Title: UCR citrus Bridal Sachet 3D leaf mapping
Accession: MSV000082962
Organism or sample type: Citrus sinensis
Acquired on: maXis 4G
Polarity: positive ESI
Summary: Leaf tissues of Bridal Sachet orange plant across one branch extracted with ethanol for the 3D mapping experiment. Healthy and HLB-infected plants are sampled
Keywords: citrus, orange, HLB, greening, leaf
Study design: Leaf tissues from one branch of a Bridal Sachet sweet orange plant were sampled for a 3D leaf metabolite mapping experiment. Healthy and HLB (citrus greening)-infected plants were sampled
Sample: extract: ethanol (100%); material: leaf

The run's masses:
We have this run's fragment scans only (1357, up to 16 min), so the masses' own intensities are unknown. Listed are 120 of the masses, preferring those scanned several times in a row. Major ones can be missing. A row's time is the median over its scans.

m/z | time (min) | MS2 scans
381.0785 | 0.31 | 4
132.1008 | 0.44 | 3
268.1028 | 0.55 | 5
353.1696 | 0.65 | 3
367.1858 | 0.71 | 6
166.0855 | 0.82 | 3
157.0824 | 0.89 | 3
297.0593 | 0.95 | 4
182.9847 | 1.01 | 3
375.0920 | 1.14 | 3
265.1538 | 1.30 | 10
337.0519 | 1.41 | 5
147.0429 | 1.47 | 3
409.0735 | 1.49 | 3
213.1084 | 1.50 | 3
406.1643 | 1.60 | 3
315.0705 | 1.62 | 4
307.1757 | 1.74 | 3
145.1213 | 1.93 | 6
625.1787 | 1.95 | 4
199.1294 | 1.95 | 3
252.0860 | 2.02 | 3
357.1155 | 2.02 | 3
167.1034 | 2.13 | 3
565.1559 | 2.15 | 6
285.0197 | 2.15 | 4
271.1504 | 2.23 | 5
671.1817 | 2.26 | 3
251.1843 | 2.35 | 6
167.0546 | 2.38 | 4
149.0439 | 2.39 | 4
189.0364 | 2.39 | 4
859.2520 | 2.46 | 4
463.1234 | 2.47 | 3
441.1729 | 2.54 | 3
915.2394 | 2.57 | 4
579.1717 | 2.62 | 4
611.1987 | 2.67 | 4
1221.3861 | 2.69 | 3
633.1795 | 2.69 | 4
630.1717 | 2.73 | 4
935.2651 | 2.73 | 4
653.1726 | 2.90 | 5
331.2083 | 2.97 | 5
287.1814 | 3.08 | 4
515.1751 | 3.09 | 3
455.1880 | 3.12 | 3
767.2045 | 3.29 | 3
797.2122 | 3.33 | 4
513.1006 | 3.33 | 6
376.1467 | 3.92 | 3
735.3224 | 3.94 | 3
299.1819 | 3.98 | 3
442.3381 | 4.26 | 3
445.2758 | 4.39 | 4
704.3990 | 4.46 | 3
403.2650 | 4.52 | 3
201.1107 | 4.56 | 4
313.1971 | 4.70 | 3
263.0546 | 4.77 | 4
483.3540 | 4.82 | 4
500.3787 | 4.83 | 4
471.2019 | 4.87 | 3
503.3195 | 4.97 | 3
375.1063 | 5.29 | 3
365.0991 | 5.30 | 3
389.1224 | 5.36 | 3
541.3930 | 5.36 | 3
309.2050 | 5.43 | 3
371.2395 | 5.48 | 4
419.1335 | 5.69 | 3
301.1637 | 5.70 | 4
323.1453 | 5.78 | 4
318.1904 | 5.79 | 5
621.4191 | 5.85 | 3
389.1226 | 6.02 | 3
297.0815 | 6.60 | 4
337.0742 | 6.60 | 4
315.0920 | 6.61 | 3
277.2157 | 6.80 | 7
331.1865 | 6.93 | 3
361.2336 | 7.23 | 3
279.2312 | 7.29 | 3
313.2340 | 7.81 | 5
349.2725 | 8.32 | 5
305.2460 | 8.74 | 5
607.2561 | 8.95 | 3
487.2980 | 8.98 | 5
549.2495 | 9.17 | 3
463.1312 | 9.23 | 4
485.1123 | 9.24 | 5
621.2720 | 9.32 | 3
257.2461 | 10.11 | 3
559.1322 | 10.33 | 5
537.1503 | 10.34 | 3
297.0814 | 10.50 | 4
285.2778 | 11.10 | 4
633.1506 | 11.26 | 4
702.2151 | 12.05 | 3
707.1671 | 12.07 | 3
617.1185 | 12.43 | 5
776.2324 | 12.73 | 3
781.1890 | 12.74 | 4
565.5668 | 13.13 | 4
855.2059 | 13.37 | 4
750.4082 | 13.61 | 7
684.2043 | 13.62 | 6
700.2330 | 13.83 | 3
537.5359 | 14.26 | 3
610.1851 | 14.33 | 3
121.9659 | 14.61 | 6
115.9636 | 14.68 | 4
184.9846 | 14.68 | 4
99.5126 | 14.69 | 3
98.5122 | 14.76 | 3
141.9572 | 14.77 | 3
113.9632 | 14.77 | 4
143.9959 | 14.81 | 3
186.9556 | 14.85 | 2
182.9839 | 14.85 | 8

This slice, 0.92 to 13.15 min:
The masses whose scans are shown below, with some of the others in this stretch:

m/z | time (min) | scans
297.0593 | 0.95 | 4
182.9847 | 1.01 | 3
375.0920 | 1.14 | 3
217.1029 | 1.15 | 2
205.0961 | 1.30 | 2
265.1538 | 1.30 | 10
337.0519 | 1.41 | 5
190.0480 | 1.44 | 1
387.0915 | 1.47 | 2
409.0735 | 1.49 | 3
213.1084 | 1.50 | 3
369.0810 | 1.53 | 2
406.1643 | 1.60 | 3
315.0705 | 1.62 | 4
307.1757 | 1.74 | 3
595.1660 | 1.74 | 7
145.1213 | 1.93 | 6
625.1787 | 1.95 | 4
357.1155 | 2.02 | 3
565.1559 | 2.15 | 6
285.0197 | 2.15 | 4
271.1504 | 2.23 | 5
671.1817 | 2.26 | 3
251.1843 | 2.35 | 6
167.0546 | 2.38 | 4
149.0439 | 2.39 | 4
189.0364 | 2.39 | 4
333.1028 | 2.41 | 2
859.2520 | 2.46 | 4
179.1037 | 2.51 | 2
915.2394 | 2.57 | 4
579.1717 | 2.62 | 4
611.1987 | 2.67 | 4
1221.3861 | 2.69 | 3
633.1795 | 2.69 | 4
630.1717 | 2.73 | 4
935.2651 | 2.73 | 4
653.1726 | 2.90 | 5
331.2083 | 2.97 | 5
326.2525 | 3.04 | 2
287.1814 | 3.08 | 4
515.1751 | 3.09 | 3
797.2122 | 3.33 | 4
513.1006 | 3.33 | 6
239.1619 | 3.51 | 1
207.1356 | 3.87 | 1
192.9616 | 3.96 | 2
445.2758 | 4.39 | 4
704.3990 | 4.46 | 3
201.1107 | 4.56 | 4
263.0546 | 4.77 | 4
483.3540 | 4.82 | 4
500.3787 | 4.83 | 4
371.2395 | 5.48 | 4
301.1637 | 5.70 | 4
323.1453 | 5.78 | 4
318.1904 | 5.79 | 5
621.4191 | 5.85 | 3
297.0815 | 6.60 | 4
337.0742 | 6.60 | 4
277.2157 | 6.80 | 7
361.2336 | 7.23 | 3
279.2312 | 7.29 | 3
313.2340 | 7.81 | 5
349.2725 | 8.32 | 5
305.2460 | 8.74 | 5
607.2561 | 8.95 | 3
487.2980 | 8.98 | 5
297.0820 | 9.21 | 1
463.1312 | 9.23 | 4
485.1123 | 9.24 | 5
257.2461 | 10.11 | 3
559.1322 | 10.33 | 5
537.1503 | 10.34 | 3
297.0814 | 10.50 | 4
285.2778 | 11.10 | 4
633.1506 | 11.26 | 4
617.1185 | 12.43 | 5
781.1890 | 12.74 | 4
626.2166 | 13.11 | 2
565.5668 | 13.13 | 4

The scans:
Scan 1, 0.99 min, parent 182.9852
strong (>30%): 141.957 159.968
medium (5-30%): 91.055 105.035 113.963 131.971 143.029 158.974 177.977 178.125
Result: Likely inorganic or metal-containing ion.

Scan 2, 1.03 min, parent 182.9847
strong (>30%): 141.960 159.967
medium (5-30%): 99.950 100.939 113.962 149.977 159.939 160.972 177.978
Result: Likely inorganic or metal-containing ion.

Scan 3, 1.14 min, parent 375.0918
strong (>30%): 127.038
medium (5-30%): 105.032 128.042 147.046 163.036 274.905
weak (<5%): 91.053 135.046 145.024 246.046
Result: C15H19O11+; most likely C15H18O11 as [M+H]+. No structure assigned. A better scan would help confirm this.
Possible structures for C15H18O11 [M+H]+ (probability): Cc1occc(=O)c1OC1OC(COC(=O)CC(=O)O)C(O)C(O)C1O (in silico) (18%) | other (82%)
Peaks: m/z 127.038 C6H7O3+

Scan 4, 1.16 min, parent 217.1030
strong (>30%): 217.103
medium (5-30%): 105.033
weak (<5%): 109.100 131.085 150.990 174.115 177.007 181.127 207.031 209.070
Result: Precursor loses HCl to 181.127.

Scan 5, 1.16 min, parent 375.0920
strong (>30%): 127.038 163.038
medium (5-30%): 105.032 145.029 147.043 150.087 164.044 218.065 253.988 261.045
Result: C15H19O11+; most likely C15H18O11 as [M+H]+. No structure assigned. A better scan would help confirm this.
Possible structures for C15H18O11 [M+H]+ (probability): Cc1occc(=O)c1OC1OC(COC(=O)CC(=O)O)C(O)C(O)C1O (in silico) (18%) | other (82%)
Peaks: m/z 261.045 C6H13O11+ | m/z 163.038 C9H7O3+ | m/z 147.043 C9H7O2+ | m/z 145.029 C9H5O2+ | m/z 127.038 C6H7O3+ | m/z 105.032 C7H5O+

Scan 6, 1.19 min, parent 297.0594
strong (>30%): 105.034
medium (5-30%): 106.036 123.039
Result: Ion formula probably C13H13O8+. A better scan would help confirm this.
Possible structures for C13H12O8 [M+H]+ (probability): 2-(2-benzoyloxy-2-oxoethyl)-2-hydroxybutanedioic acid, O=C(O)CC(O)(CC(=O)OC(=O)c1ccccc1)C(=O)O (7%) | 2-benzoyloxypropane-1,2,3-tricarboxylic acid, O=C(O)CC(CC(=O)O)(OC(=O)c1ccccc1)C(=O)O (5%) | other (88%)
Peaks: m/z 105.034 C7H5O+

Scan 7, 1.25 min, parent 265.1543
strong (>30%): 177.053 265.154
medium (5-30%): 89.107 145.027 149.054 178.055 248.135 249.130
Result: [M+H]+ of C14H20N2O3; probably Feruloylputrescine, COc1cc(C=CC(=O)NCCCCN)ccc1O or a near isomer. A better scan would help confirm this.
Possible structures for C14H20N2O3 [M+H]+ (probability): Feruloylputrescine, COc1cc(C=CC(=O)NCCCCN)ccc1O (38%) | COc1ccc(C=CC(=O)NCCCCN)cc1O (16%) | other (46%)
Peaks: m/z 265.154 C14H21N2O3+ precursor | m/z 177.053 C10H9O3+ loss of C4H12N2 | m/z 145.027 C9H5O2+ | m/z 89.107 C4H13N2+

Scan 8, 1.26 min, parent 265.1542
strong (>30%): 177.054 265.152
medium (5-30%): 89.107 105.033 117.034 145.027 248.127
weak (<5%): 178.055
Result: Formula candidates: C14H21N2O3+ 0.90. If right, neutral C14H20N2O3, [M+H]+. If C14H21N2O3+: fragments: 248.127 C14H18NO3+, 177.054 C10H9O3+, 117.034 C8H5O+, 105.033 C7H5O+, 89.107 C4H13N2+.

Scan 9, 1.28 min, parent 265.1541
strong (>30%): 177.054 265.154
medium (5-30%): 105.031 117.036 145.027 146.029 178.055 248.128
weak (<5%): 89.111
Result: [M+H]+ of C14H20N2O3; probably Feruloylputrescine, COc1cc(C=CC(=O)NCCCCN)ccc1O or a near isomer. A better scan would help confirm this.
Possible structures for C14H20N2O3 [M+H]+ (probability): Feruloylputrescine, COc1cc(C=CC(=O)NCCCCN)ccc1O (47%) | COc1ccc(C=CC(=O)NCCCCN)cc1O (24%) | other (29%)
Peaks: m/z 265.154 C14H21N2O3+ precursor | m/z 248.128 C14H18NO3+ loss of NH3 | m/z 177.054 C10H9O3+ loss of C4H12N2 | m/z 145.027 C9H5O2+

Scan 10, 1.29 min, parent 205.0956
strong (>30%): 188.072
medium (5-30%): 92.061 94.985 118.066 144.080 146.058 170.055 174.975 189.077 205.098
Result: No annotation.

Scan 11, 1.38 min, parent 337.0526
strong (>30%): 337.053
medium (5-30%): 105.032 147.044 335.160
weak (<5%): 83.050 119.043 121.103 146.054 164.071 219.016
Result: The ion is C13H14NaO9+. Another ion of the same compound would help confirm this.

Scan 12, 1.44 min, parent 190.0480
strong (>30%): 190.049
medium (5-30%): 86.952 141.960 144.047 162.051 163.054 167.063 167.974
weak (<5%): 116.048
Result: Precursor loses C2H2O3 to 116.048.

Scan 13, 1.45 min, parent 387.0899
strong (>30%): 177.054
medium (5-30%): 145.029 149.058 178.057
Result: C16H19O11+; most likely C16H18O11 as [M+H]+. No structure assigned. A better scan would help confirm this.
Possible structures for C16H18O11 [M+H]+ (probability): O-Feruloylgalactaric acid, COc1cc(C=CC(=O)OC(C(=O)O)C(O)C(O)C(O)C(=O)O)ccc1O (23%) | other (77%)
Peaks: m/z 177.054 C10H9O3+ | m/z 149.058 C9H9O2+ | m/z 145.029 C9H5O2+

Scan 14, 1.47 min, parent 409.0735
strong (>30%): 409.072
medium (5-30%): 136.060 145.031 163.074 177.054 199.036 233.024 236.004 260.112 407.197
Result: Appears at about the same time as scan 13, and together they fit one molecule, C16H18O11, as [M+H]+ there and [M+Na]+ here. That would make the ion C16H18NaO11+.

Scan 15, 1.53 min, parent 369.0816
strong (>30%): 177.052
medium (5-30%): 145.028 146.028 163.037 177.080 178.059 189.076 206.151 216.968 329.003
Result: Comes out with scan 13, and the two masses fit one molecule, C16H18O11, as [M+H]+ there and [M+H-H2O]+ here. So this ion is probably C16H17O10+.

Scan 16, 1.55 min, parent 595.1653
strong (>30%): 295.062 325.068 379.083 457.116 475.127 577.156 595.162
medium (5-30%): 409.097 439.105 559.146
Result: The ion is C27H31O15+.

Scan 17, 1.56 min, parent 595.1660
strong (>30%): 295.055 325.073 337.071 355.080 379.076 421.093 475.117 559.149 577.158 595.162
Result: The ion is C27H31O15+.

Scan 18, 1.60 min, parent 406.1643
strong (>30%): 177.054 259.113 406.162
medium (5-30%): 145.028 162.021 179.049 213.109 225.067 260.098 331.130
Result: Ion formula probably C24H24NO5+. A better scan would help confirm this.

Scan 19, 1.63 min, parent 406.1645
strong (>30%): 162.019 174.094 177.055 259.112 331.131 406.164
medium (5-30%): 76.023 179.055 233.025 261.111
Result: Ion formula probably C24H24NO5+. A better scan would help confirm this.

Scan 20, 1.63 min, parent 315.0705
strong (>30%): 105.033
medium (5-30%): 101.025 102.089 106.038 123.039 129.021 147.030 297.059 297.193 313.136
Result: Ion formula probably C13H15O9+. Another ion of the same compound would help confirm this.
Peaks: m/z 297.059 C13H13O8+ loss of H2O | m/z 105.033 C7H5O+

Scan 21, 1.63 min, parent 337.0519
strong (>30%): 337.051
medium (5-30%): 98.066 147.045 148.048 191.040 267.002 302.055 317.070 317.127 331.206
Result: Ion formula probably C13H14NaO9+. Another ion of the same compound would help confirm this.

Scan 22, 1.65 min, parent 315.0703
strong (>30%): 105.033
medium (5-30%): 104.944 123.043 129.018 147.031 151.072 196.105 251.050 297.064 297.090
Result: Ion formula probably C13H15O9+. Another ion of the same compound would help confirm this.
Peaks: m/z 129.018 C5H5O4+ | m/z 123.043 C7H7O2+ | m/z 105.033 C7H5O+

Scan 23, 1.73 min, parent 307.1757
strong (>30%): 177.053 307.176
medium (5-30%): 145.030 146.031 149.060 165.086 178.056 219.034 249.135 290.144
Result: C15H23N4O3+; most likely C15H22N4O3 as [M+H]+. No structure assigned. A better scan would help confirm this.
Possible structures for C15H22N4O3 [M+H]+ (probability): Feruloyl agmatine, COc1cc(C=CC(=O)NCCCCNC(=N)N)ccc1O (17%) | other (83%)
Peaks: m/z 307.176 C15H23N4O3+ precursor | m/z 177.053 C8H7N3O2+• | m/z 149.060 C9H9O2+

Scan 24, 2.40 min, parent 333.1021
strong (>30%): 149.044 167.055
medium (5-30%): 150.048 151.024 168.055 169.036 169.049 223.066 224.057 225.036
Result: Likely siloxane background ion.

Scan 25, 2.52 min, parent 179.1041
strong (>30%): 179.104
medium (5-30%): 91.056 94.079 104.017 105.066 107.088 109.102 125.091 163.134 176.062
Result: Not annotated.

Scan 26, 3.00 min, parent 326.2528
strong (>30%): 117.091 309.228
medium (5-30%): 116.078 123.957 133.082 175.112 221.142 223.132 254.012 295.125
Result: The ion is C15H36NO6+. A better scan would help confirm this.

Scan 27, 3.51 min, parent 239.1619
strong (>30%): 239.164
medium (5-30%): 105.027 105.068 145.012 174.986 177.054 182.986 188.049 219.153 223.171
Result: No annotation.

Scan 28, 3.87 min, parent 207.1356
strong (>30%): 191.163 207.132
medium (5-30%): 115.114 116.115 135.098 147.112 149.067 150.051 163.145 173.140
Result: Precursor loses CO2 to 163.145.

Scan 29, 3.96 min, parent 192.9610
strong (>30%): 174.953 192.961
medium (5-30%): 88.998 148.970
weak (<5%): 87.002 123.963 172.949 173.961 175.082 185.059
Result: Precursor loses CO2 to 148.970.

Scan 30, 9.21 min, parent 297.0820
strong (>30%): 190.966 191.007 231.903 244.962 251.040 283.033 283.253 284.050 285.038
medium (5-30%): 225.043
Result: Precursor loses C2H6O to 251.040.

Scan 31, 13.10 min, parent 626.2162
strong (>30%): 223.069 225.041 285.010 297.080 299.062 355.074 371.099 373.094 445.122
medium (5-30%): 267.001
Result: Likely siloxane background ion. A better scan would help confirm this.

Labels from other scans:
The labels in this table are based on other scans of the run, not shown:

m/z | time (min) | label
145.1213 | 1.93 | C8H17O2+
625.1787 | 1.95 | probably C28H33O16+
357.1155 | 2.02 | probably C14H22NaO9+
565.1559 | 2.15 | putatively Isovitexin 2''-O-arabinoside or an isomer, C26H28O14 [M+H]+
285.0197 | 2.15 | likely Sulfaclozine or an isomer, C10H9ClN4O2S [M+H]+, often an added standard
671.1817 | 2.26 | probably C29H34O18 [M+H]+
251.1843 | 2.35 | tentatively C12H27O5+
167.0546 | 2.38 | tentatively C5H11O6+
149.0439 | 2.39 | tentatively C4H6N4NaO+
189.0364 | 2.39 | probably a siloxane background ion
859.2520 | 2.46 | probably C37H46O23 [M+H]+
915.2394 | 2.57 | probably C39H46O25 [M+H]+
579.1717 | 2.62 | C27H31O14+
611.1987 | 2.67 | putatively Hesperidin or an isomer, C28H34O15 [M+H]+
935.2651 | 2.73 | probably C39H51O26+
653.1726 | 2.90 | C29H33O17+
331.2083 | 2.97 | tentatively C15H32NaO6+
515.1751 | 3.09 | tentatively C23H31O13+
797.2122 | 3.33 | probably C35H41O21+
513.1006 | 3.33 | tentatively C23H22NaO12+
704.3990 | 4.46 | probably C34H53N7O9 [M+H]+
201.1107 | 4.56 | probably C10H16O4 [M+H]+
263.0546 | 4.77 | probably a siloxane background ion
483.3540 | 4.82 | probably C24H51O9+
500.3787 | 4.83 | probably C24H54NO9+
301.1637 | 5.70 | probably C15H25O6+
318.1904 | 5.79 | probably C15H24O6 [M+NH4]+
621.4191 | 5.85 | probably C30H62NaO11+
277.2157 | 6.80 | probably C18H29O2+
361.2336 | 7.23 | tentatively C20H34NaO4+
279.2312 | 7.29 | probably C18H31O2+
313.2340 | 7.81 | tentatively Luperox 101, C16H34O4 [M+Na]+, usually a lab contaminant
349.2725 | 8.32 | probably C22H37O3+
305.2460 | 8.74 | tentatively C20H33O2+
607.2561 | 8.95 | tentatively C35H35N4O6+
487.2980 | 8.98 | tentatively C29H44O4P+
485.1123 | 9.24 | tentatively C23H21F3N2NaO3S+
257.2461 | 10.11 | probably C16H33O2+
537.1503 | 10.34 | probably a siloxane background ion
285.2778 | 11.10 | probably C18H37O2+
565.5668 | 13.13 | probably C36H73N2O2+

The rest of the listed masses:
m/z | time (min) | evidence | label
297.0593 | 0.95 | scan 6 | tentatively C13H13O8+
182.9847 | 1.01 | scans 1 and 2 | probably an inorganic or metal-containing ion
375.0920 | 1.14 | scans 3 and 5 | probably C15H18O11 [M+H]+
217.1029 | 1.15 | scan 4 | unassigned
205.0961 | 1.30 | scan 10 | unassigned
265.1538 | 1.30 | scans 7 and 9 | likely Feruloylputrescine or an isomer, C14H20N2O3 [M+H]+
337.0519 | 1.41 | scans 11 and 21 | probably C13H14NaO9+
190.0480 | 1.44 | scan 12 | unassigned
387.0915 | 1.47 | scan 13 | probably C16H18O11 [M+H]+
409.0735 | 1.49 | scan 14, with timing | probably [M+Na]+ of the molecule that gives 387.0915 (C16H18O11)
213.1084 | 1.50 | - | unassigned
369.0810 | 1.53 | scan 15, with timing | probably [M+H-H2O]+ of the molecule that gives 387.0915 (C16H18O11)
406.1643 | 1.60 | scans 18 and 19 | tentatively C24H24NO5+
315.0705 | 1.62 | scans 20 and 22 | tentatively C13H15O9+
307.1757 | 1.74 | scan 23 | probably C15H22N4O3 [M+H]+
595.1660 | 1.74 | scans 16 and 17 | probably C27H31O15+
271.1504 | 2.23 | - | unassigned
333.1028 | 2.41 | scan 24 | probably a siloxane background ion
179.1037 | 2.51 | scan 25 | unassigned
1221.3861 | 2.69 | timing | probably [2M+H]+ of the molecule that gives 611.1987 (putatively Hesperidin or an isomer)
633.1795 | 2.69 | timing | probably [M+Na]+ of the molecule that gives 611.1987 (putatively Hesperidin or an isomer)
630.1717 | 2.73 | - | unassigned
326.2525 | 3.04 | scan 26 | probably C15H36NO6+
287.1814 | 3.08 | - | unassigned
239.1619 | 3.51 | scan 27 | unassigned
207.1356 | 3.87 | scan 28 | unassigned
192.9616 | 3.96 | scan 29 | unassigned
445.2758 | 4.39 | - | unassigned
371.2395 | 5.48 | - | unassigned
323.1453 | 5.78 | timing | probably [M+Na]+ of the molecule that gives 318.1904 (C15H24O6)
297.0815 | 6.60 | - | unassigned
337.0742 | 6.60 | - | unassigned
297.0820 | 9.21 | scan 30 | unassigned
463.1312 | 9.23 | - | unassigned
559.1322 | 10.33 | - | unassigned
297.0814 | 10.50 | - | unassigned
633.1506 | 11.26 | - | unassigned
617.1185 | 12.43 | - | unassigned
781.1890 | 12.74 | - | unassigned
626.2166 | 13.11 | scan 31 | probably a siloxane background ion

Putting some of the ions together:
- At 1.47 min, 3 masses probably come from one molecule, C16H18O11: 387.0915 [M+H]+, 409.0735 [M+Na]+ and 369.0810 [M+H-H2O]+.
- At 2.67 min, 3 masses probably come from one molecule, putatively Hesperidin or an isomer (C28H34O15): 611.1987 [M+H]+, 633.1795 [M+Na]+ and 1221.3861 [2M+H]+.
- At 5.79 min, 2 masses probably come from one molecule, C15H24O6: 318.1904 [M+NH4]+ and 323.1453 [M+Na]+.